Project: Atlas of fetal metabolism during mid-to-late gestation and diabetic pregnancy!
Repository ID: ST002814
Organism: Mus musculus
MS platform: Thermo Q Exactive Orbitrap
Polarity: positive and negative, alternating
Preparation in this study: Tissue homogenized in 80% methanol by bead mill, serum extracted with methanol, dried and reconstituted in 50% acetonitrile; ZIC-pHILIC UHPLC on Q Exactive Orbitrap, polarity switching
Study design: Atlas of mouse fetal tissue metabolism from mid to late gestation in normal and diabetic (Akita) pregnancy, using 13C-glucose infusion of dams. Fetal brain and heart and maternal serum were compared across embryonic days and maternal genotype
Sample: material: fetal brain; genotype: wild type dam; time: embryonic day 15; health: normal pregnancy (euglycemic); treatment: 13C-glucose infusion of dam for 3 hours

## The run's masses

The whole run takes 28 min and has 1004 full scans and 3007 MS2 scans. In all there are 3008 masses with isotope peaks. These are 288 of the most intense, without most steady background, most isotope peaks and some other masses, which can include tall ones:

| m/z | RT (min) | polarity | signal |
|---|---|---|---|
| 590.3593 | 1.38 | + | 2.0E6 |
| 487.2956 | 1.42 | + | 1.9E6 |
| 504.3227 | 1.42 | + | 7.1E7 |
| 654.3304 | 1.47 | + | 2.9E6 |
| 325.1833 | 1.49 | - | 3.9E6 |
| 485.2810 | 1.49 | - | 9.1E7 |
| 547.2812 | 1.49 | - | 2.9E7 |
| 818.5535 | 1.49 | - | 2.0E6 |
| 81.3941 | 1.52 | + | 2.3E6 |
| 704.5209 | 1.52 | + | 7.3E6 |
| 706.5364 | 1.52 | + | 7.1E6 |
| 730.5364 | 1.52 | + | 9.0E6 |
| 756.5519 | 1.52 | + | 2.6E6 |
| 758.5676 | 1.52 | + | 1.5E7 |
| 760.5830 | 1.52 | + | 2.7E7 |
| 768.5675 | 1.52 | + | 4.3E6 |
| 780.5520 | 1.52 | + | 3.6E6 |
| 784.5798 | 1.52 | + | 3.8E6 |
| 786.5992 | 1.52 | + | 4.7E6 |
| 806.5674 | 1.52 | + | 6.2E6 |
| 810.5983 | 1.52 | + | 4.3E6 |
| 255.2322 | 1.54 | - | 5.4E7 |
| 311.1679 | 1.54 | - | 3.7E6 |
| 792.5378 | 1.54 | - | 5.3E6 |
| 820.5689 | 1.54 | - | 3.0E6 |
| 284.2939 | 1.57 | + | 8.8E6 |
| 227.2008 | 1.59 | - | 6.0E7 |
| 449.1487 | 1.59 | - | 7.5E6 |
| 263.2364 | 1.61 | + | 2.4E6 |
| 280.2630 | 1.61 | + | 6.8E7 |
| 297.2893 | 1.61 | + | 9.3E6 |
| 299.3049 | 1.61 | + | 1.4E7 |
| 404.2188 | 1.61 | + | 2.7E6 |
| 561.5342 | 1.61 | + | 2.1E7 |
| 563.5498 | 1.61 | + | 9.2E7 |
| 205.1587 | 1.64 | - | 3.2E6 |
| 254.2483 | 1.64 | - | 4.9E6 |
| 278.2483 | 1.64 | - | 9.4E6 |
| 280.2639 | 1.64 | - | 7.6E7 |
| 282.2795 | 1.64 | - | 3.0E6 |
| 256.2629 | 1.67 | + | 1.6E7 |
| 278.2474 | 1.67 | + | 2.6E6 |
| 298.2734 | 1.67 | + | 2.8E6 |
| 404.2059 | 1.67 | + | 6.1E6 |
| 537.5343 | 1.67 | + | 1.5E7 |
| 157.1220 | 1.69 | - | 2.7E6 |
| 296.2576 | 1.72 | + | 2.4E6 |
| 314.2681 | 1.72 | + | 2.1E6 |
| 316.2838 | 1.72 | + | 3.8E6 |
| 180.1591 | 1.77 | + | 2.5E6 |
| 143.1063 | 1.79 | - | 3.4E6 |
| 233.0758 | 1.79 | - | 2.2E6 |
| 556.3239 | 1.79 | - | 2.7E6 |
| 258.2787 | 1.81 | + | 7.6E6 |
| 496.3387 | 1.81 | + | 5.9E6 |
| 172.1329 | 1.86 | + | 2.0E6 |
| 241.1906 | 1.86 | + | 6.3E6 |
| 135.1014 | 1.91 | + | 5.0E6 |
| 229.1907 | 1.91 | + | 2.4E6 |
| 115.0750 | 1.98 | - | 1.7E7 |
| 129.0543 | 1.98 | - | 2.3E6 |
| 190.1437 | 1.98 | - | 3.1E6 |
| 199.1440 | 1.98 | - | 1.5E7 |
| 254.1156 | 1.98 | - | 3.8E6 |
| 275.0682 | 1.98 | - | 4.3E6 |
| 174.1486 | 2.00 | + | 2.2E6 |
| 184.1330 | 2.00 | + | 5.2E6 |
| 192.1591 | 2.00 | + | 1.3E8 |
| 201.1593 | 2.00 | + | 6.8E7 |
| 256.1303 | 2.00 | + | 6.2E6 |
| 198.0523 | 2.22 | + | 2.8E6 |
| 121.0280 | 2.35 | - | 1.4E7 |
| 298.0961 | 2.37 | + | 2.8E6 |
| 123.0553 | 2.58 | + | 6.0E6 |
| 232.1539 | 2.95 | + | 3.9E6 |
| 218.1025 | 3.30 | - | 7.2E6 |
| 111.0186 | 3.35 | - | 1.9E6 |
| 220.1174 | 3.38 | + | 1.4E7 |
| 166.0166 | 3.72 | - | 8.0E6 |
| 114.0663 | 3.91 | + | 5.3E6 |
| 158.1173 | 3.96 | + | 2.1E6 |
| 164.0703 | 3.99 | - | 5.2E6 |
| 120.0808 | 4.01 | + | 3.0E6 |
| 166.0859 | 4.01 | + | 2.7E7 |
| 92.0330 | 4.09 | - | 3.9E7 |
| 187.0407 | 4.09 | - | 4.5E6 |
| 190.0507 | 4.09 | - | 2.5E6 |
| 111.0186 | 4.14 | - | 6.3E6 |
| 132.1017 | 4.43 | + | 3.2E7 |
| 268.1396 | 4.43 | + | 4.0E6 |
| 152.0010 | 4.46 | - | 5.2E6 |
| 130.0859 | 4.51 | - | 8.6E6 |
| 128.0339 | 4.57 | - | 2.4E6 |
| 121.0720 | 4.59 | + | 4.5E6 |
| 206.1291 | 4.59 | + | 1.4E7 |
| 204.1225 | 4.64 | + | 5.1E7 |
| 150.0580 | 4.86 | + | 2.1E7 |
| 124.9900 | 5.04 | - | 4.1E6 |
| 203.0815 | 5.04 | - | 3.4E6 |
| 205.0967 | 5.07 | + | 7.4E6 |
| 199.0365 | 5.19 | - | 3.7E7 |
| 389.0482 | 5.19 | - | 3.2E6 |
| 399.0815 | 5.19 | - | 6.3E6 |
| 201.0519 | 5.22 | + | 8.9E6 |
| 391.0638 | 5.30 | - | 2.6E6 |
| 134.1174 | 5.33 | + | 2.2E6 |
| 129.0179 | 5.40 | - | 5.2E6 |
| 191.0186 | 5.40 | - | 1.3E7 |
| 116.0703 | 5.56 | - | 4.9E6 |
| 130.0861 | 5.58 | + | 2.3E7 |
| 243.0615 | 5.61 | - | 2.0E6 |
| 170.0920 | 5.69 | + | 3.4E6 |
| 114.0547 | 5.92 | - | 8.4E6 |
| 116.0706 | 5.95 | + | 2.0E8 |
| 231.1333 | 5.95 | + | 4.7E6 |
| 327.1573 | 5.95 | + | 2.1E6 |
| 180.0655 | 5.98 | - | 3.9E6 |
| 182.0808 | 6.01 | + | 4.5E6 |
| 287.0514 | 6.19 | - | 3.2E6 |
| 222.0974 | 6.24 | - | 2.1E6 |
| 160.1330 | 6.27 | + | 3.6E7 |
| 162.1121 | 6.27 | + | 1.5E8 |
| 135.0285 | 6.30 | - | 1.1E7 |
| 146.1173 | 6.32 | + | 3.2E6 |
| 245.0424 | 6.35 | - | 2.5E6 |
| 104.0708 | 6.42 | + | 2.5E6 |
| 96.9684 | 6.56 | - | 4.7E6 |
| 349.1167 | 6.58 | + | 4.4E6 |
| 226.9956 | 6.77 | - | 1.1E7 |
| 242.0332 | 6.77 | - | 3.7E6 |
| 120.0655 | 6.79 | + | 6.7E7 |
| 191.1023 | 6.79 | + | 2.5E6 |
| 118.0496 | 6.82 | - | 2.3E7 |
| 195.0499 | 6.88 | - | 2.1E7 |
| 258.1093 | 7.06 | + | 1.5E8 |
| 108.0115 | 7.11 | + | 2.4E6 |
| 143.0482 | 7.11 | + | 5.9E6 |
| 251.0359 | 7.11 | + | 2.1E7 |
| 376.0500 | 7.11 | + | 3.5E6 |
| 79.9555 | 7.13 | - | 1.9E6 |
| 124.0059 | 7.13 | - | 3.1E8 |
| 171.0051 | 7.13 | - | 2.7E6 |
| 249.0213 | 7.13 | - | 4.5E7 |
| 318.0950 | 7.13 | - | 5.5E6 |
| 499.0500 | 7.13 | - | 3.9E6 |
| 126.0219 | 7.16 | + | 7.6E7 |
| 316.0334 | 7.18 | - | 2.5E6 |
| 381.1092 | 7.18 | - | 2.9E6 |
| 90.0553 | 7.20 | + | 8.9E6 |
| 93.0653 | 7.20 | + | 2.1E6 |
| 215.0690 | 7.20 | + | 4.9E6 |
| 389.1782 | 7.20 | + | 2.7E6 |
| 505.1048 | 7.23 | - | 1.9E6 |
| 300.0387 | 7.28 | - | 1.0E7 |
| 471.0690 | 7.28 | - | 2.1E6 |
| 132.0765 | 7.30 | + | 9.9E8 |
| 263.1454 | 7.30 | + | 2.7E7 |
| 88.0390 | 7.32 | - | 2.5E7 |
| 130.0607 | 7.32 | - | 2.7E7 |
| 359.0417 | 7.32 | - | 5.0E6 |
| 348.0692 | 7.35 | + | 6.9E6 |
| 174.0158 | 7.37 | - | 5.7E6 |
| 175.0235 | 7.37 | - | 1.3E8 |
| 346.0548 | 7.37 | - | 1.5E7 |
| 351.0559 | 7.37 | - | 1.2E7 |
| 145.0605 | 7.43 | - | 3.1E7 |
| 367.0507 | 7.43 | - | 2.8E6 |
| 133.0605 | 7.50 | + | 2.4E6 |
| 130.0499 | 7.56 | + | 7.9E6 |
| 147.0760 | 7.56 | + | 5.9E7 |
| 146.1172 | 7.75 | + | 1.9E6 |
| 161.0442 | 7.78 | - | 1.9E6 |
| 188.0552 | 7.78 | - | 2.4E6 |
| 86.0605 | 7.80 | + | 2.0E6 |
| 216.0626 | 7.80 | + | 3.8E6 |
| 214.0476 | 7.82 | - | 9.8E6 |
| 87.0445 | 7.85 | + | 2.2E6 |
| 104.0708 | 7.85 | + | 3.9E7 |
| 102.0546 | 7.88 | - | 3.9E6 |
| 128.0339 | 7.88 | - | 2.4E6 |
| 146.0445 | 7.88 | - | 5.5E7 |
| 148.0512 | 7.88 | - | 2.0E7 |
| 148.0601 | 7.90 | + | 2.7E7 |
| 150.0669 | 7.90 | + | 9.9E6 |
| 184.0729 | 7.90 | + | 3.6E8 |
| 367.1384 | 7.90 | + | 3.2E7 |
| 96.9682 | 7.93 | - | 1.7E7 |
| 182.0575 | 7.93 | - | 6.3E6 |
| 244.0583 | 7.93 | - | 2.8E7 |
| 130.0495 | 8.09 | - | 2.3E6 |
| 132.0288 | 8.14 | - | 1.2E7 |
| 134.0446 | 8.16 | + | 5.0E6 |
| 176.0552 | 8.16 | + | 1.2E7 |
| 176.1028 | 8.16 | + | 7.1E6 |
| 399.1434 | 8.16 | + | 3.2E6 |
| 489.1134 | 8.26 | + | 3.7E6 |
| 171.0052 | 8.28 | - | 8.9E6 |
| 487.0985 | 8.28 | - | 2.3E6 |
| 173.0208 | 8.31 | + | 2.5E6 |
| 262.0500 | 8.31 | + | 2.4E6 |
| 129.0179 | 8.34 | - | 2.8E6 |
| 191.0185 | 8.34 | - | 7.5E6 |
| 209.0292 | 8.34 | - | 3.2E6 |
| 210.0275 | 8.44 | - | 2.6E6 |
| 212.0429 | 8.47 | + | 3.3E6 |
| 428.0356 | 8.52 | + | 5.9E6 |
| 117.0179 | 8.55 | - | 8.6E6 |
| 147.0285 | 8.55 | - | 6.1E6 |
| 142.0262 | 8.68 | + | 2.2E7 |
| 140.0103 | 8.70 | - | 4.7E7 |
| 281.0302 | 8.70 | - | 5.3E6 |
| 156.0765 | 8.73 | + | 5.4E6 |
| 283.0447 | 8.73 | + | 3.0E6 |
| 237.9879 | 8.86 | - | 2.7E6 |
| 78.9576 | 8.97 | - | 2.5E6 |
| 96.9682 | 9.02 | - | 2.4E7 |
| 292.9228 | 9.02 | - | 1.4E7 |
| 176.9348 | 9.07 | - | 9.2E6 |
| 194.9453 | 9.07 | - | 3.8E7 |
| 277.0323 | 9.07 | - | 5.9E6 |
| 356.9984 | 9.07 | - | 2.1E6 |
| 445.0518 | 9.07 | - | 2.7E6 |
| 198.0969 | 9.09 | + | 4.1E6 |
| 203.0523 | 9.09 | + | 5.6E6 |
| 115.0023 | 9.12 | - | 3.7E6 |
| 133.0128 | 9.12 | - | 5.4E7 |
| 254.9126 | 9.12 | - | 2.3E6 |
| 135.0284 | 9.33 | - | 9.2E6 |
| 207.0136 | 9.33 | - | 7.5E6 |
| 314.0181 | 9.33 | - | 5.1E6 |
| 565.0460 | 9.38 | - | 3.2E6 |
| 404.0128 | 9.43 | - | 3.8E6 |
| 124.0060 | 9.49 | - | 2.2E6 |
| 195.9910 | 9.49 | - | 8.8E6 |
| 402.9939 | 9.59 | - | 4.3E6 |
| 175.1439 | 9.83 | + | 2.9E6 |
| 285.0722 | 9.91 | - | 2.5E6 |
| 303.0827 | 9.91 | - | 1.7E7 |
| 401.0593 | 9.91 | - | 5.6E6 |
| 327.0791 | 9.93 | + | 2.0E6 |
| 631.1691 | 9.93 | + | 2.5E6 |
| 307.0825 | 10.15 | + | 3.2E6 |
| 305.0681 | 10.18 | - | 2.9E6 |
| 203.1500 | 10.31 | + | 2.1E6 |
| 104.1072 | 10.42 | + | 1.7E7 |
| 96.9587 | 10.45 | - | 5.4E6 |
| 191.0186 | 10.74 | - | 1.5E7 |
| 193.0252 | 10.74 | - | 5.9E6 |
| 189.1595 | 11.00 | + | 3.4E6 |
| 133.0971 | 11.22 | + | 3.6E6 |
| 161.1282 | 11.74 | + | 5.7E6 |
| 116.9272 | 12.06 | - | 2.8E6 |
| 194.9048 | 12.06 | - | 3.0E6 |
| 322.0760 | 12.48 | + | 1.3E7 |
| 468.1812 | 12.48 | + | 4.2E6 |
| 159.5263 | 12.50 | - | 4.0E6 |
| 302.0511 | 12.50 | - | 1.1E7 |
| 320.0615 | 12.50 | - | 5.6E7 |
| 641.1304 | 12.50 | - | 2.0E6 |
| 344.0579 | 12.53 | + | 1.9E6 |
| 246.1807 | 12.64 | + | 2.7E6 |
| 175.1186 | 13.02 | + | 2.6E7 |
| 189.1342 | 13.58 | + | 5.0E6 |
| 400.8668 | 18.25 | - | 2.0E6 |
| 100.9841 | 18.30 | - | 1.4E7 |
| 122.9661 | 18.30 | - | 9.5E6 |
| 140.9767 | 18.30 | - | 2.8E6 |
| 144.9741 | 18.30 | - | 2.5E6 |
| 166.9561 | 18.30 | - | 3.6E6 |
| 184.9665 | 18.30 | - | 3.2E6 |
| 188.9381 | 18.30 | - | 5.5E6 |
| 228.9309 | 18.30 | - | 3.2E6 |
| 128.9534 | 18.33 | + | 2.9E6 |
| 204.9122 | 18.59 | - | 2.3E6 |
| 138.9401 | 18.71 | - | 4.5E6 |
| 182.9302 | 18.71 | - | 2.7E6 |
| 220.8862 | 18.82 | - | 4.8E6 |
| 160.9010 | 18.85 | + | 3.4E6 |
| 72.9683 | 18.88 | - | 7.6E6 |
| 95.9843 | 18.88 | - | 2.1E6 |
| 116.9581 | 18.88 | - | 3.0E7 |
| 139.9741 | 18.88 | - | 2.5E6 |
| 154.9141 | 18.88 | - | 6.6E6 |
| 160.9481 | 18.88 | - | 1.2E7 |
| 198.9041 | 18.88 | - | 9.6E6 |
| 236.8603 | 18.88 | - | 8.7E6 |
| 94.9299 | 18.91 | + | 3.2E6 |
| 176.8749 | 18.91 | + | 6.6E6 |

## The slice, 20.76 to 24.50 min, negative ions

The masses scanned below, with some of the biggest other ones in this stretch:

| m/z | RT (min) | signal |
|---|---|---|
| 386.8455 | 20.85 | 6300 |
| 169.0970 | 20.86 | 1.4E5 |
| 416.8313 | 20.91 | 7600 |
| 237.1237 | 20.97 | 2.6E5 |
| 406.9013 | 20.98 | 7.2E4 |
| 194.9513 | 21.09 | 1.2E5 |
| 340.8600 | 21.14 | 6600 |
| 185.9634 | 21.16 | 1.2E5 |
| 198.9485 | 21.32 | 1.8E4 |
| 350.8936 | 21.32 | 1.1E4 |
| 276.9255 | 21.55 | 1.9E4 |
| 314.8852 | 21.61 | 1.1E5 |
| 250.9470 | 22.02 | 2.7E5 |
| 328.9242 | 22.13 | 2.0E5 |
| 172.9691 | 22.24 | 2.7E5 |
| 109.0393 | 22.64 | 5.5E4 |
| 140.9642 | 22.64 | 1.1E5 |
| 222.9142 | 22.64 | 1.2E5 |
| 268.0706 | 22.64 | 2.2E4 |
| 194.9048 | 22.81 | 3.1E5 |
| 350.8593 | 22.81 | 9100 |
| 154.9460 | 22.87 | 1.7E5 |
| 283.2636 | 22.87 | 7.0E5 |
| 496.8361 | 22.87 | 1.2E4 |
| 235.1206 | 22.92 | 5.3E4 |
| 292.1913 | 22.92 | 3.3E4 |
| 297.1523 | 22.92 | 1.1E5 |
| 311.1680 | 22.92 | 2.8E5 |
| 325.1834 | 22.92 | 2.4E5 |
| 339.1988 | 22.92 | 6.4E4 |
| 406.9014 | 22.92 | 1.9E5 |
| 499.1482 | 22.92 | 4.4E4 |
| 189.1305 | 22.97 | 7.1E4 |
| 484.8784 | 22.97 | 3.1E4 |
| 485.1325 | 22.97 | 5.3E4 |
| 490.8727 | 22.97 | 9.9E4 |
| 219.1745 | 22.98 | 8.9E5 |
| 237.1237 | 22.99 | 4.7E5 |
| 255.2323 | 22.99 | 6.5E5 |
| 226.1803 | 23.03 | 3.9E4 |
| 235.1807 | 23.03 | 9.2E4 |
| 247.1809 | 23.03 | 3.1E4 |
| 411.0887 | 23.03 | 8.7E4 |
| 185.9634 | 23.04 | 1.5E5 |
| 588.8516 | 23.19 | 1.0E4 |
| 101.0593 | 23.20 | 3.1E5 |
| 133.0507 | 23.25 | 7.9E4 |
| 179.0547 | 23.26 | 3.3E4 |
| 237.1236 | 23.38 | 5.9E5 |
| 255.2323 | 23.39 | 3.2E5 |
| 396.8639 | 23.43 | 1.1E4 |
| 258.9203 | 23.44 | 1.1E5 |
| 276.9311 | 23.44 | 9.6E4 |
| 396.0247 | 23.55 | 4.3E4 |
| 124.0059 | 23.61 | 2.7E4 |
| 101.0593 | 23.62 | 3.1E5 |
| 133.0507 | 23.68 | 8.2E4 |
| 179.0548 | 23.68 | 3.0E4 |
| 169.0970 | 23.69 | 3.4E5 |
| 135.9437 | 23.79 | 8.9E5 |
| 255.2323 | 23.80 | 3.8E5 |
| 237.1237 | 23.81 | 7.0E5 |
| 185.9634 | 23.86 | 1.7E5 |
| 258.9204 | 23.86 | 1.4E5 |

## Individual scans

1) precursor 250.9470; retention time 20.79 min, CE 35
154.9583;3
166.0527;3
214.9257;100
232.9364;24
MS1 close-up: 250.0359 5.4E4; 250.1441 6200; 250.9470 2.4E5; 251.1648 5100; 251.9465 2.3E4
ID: Likely inorganic or metal-containing ion.

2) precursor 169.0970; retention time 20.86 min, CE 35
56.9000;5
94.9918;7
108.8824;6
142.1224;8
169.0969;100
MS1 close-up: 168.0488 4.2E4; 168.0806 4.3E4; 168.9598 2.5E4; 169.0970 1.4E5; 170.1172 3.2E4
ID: Tentative composition C8H13N2O2-. A better scan would help confirm this.

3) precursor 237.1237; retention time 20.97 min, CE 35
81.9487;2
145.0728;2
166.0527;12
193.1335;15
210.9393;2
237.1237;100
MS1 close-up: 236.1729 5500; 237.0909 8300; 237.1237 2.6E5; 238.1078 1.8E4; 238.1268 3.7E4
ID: Tentative composition C12H17N2O3-. A better scan would help confirm this.

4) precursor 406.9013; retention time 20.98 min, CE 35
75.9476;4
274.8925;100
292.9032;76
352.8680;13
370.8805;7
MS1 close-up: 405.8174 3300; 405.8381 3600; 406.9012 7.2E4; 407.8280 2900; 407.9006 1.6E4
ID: Likely inorganic or metal-containing ion.

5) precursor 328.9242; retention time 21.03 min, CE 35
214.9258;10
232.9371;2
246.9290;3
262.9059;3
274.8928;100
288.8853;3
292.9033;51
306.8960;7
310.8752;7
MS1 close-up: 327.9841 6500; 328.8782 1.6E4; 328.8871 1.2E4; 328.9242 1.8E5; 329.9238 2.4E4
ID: Likely inorganic or metal-containing ion.

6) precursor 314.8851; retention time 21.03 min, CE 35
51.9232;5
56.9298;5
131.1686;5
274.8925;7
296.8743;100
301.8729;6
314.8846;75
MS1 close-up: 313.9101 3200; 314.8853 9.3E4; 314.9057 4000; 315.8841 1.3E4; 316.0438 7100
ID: Likely inorganic or metal-containing ion.

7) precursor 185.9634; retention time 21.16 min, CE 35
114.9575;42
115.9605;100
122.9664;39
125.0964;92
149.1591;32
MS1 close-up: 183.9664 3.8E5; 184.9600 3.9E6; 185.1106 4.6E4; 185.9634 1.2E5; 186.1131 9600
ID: Likely inorganic or metal-containing ion.

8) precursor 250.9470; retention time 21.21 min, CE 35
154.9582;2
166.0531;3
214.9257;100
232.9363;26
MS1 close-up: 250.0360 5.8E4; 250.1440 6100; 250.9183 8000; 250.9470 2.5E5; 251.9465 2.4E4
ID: Likely inorganic or metal-containing ion.

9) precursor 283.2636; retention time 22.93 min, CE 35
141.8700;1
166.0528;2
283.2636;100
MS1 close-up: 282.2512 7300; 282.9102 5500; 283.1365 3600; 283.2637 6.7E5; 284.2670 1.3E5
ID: Composition C18H35O2-; not identified further. A better scan would help confirm this.

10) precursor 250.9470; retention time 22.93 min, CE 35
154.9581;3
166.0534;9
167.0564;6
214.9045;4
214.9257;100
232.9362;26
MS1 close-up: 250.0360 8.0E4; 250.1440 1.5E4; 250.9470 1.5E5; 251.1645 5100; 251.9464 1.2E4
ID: Likely inorganic or metal-containing ion.

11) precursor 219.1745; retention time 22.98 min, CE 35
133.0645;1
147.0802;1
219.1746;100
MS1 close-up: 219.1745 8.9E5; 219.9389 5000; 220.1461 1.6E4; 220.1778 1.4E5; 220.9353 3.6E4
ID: Tentative composition C15H23O-.

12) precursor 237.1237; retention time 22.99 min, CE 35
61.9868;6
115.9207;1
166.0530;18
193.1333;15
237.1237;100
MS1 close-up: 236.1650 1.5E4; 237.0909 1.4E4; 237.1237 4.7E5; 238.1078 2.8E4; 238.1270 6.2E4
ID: Tentative composition C12H17N2O3-. A better scan would help confirm this.

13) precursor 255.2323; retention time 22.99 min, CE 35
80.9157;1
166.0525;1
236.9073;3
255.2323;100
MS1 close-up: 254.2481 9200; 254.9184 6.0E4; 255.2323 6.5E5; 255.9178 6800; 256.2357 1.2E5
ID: Likely formula C16H32O2 ([M-H]-, ion C16H31O2-).

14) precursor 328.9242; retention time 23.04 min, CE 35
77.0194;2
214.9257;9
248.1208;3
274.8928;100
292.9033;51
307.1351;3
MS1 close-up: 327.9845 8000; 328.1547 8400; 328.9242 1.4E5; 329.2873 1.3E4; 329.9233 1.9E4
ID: Likely inorganic or metal-containing ion.

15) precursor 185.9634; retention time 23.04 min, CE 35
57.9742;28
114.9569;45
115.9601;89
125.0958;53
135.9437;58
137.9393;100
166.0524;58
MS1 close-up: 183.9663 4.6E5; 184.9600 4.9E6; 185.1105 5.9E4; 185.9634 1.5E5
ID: Likely inorganic or metal-containing ion.

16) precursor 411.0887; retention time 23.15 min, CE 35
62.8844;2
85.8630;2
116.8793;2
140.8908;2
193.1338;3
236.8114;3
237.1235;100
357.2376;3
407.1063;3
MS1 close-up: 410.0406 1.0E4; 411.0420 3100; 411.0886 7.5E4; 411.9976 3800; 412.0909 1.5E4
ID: Formula candidates: C13H19N2O13- 0.17.

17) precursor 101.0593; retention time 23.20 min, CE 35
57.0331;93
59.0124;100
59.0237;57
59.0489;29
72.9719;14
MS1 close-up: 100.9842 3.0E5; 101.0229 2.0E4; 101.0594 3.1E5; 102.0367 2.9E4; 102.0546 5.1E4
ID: Precursor loses C3H6 to 59.0124. The spectrum may be mixed.

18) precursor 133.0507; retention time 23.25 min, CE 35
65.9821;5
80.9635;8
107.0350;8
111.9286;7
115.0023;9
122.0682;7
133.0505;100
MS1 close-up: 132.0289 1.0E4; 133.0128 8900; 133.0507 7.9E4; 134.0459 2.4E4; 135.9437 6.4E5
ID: Tentative composition C5H9O4-.

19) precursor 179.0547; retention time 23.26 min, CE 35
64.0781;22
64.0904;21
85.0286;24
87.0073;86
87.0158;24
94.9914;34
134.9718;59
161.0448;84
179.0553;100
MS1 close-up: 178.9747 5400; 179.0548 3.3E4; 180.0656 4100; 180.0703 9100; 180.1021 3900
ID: Composition C6H11O6-; not identified further.

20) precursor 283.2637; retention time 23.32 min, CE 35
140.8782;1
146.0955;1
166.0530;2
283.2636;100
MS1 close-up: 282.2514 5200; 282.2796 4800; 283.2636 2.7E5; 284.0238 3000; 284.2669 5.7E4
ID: Composition C18H35O2-; not identified further.

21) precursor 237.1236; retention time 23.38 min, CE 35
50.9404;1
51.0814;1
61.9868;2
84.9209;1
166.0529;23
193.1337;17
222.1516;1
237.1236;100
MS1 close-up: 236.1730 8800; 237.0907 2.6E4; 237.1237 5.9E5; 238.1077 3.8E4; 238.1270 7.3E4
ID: Tentative composition C12H17N2O3-. A better scan would help confirm this.

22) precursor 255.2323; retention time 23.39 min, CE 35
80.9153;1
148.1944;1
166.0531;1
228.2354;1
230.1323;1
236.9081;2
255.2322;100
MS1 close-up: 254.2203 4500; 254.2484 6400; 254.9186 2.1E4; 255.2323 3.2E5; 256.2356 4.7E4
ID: Likely formula C16H32O2 ([M-H]-, ion C16H31O2-).

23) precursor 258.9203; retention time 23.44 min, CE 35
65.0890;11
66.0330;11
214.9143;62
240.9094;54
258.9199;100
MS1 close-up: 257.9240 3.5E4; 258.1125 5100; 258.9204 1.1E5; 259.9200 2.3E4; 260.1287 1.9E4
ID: Likely inorganic or metal-containing ion.

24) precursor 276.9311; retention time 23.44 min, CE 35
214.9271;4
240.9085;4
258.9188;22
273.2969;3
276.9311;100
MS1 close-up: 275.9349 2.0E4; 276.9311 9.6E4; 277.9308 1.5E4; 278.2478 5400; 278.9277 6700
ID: Likely inorganic or metal-containing ion.

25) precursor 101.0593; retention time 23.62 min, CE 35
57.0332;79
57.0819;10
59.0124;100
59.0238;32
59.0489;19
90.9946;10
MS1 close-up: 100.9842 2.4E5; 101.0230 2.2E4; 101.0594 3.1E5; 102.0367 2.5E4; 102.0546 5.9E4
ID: Precursor loses C2H2O to 59.0489, C3H6 to 59.0124.

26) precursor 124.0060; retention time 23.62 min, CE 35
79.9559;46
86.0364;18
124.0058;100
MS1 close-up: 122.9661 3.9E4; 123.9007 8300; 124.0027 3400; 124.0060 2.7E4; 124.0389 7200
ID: Likely inorganic or metal-containing ion. A better scan would help confirm this.

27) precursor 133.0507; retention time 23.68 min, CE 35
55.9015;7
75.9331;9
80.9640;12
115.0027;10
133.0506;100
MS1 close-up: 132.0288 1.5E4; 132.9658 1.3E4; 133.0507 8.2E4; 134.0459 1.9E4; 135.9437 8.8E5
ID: Tentative composition C5H9O4-.

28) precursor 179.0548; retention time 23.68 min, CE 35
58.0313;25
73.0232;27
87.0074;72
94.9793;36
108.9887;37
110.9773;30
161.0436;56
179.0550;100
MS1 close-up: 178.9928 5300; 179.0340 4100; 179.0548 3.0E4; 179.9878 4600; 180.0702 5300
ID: Composition C6H11O6-; not identified further. A better scan would help confirm this.

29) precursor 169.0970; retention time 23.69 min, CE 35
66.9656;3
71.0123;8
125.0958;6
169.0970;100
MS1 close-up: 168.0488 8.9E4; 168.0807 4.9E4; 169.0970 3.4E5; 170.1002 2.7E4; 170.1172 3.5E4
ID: Composition C8H13N2O2-; not identified further. A better scan would help confirm this.

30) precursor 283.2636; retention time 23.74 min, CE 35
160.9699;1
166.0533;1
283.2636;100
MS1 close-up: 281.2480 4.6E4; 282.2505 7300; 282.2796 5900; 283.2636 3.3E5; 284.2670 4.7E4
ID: Composition C18H35O2-; not identified further. A better scan would help confirm this.

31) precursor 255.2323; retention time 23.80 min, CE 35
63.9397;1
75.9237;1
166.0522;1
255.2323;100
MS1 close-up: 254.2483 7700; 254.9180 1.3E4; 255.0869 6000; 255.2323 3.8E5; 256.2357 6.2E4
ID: Tentative composition C16H31O2-.

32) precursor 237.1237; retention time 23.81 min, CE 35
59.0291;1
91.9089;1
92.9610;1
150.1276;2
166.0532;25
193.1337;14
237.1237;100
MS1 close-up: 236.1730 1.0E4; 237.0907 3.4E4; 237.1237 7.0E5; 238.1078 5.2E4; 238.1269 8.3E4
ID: Tentative composition C12H17N2O3-.

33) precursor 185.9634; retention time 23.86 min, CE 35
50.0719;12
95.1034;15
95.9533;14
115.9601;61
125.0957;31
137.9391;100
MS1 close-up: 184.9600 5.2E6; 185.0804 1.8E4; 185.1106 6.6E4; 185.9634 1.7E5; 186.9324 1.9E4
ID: Likely inorganic or metal-containing ion. A better scan would help confirm this.

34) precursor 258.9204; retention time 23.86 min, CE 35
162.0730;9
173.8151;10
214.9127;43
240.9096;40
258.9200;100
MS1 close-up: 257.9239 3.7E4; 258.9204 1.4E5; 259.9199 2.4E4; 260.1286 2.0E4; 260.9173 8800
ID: Likely inorganic or metal-containing ion.

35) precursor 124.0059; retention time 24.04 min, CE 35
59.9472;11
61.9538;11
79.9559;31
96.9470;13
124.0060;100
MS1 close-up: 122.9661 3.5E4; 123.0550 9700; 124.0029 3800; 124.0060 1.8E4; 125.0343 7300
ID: Likely inorganic or metal-containing ion.

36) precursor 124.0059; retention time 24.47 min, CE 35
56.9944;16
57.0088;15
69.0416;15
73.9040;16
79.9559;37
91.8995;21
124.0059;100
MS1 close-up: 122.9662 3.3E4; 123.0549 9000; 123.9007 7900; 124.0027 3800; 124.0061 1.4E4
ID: Likely inorganic or metal-containing ion. A better scan would help confirm this. The spectrum may be mixed.

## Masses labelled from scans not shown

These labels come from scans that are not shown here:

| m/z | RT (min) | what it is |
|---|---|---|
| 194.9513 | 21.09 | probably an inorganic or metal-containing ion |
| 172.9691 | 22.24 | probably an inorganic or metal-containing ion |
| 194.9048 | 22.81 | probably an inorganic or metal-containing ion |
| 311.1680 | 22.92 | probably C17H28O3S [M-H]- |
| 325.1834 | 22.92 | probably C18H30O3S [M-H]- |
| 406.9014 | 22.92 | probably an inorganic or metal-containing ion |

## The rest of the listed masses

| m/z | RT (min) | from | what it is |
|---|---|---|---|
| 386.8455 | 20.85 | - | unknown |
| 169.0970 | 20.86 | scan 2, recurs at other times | tentatively C8H13N2O2- (perhaps background, or a peak's tail) |
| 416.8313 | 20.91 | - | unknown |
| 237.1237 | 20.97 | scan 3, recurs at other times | tentatively C12H17N2O3- (perhaps background, or a peak's tail) |
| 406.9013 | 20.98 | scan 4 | probably an inorganic or metal-containing ion |
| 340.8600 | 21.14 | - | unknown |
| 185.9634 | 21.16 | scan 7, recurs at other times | probably an inorganic or metal-containing ion (perhaps background, or a peak's tail) |
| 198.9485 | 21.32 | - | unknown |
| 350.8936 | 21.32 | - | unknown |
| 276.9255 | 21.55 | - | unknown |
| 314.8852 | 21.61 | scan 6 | probably an inorganic or metal-containing ion |
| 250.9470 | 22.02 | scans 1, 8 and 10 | probably an inorganic or metal-containing ion |
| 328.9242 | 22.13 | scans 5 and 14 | probably an inorganic or metal-containing ion |
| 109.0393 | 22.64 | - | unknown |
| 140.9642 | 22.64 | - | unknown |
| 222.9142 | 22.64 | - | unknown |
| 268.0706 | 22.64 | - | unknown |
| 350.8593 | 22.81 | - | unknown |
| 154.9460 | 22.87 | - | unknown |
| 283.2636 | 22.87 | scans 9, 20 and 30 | probably C18H35O2- |
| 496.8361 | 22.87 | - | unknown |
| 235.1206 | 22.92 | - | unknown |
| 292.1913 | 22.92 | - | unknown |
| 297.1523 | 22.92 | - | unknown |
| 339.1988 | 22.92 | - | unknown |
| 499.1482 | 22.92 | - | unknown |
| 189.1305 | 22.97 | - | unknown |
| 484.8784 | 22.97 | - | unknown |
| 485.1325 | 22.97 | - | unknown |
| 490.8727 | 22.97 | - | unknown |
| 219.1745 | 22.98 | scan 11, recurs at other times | tentatively C15H23O- (perhaps background, or a peak's tail) |
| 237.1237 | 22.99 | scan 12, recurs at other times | tentatively C12H17N2O3- (perhaps background, or a peak's tail) |
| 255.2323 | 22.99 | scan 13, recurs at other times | probably C16H32O2 [M-H]- (perhaps background, or a peak's tail) |
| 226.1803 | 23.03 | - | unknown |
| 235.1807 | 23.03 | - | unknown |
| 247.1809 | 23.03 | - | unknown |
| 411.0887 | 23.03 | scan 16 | unknown |
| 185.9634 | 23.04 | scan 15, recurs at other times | probably an inorganic or metal-containing ion (perhaps background, or a peak's tail) |
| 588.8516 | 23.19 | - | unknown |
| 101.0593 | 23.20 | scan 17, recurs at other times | unknown (perhaps background, or a peak's tail) |
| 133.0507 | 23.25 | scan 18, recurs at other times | tentatively C5H9O4- (perhaps background, or a peak's tail) |
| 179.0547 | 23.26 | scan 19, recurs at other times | probably C6H11O6- (perhaps background, or a peak's tail) |
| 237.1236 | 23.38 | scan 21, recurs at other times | tentatively C12H17N2O3- (perhaps background, or a peak's tail) |
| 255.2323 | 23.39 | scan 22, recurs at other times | probably C16H32O2 [M-H]- (perhaps background, or a peak's tail) |
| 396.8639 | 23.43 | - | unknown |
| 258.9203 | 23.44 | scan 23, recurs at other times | probably an inorganic or metal-containing ion (perhaps background, or a peak's tail) |
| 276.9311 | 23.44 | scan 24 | probably an inorganic or metal-containing ion |
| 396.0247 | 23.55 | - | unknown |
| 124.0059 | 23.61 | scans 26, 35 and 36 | probably an inorganic or metal-containing ion |
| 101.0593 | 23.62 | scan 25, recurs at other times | unknown (perhaps background, or a peak's tail) |
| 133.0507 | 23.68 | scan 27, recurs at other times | tentatively C5H9O4- (perhaps background, or a peak's tail) |
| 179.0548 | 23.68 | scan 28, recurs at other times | probably C6H11O6- (perhaps background, or a peak's tail) |
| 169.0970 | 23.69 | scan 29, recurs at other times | probably C8H13N2O2- (perhaps background, or a peak's tail) |
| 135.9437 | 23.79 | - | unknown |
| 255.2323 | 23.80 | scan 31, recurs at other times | tentatively C16H31O2- (perhaps background, or a peak's tail) |
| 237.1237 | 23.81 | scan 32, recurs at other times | tentatively C12H17N2O3- (perhaps background, or a peak's tail) |
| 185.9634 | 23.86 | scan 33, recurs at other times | probably an inorganic or metal-containing ion (perhaps background, or a peak's tail) |
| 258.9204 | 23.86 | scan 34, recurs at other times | probably an inorganic or metal-containing ion (perhaps background, or a peak's tail) |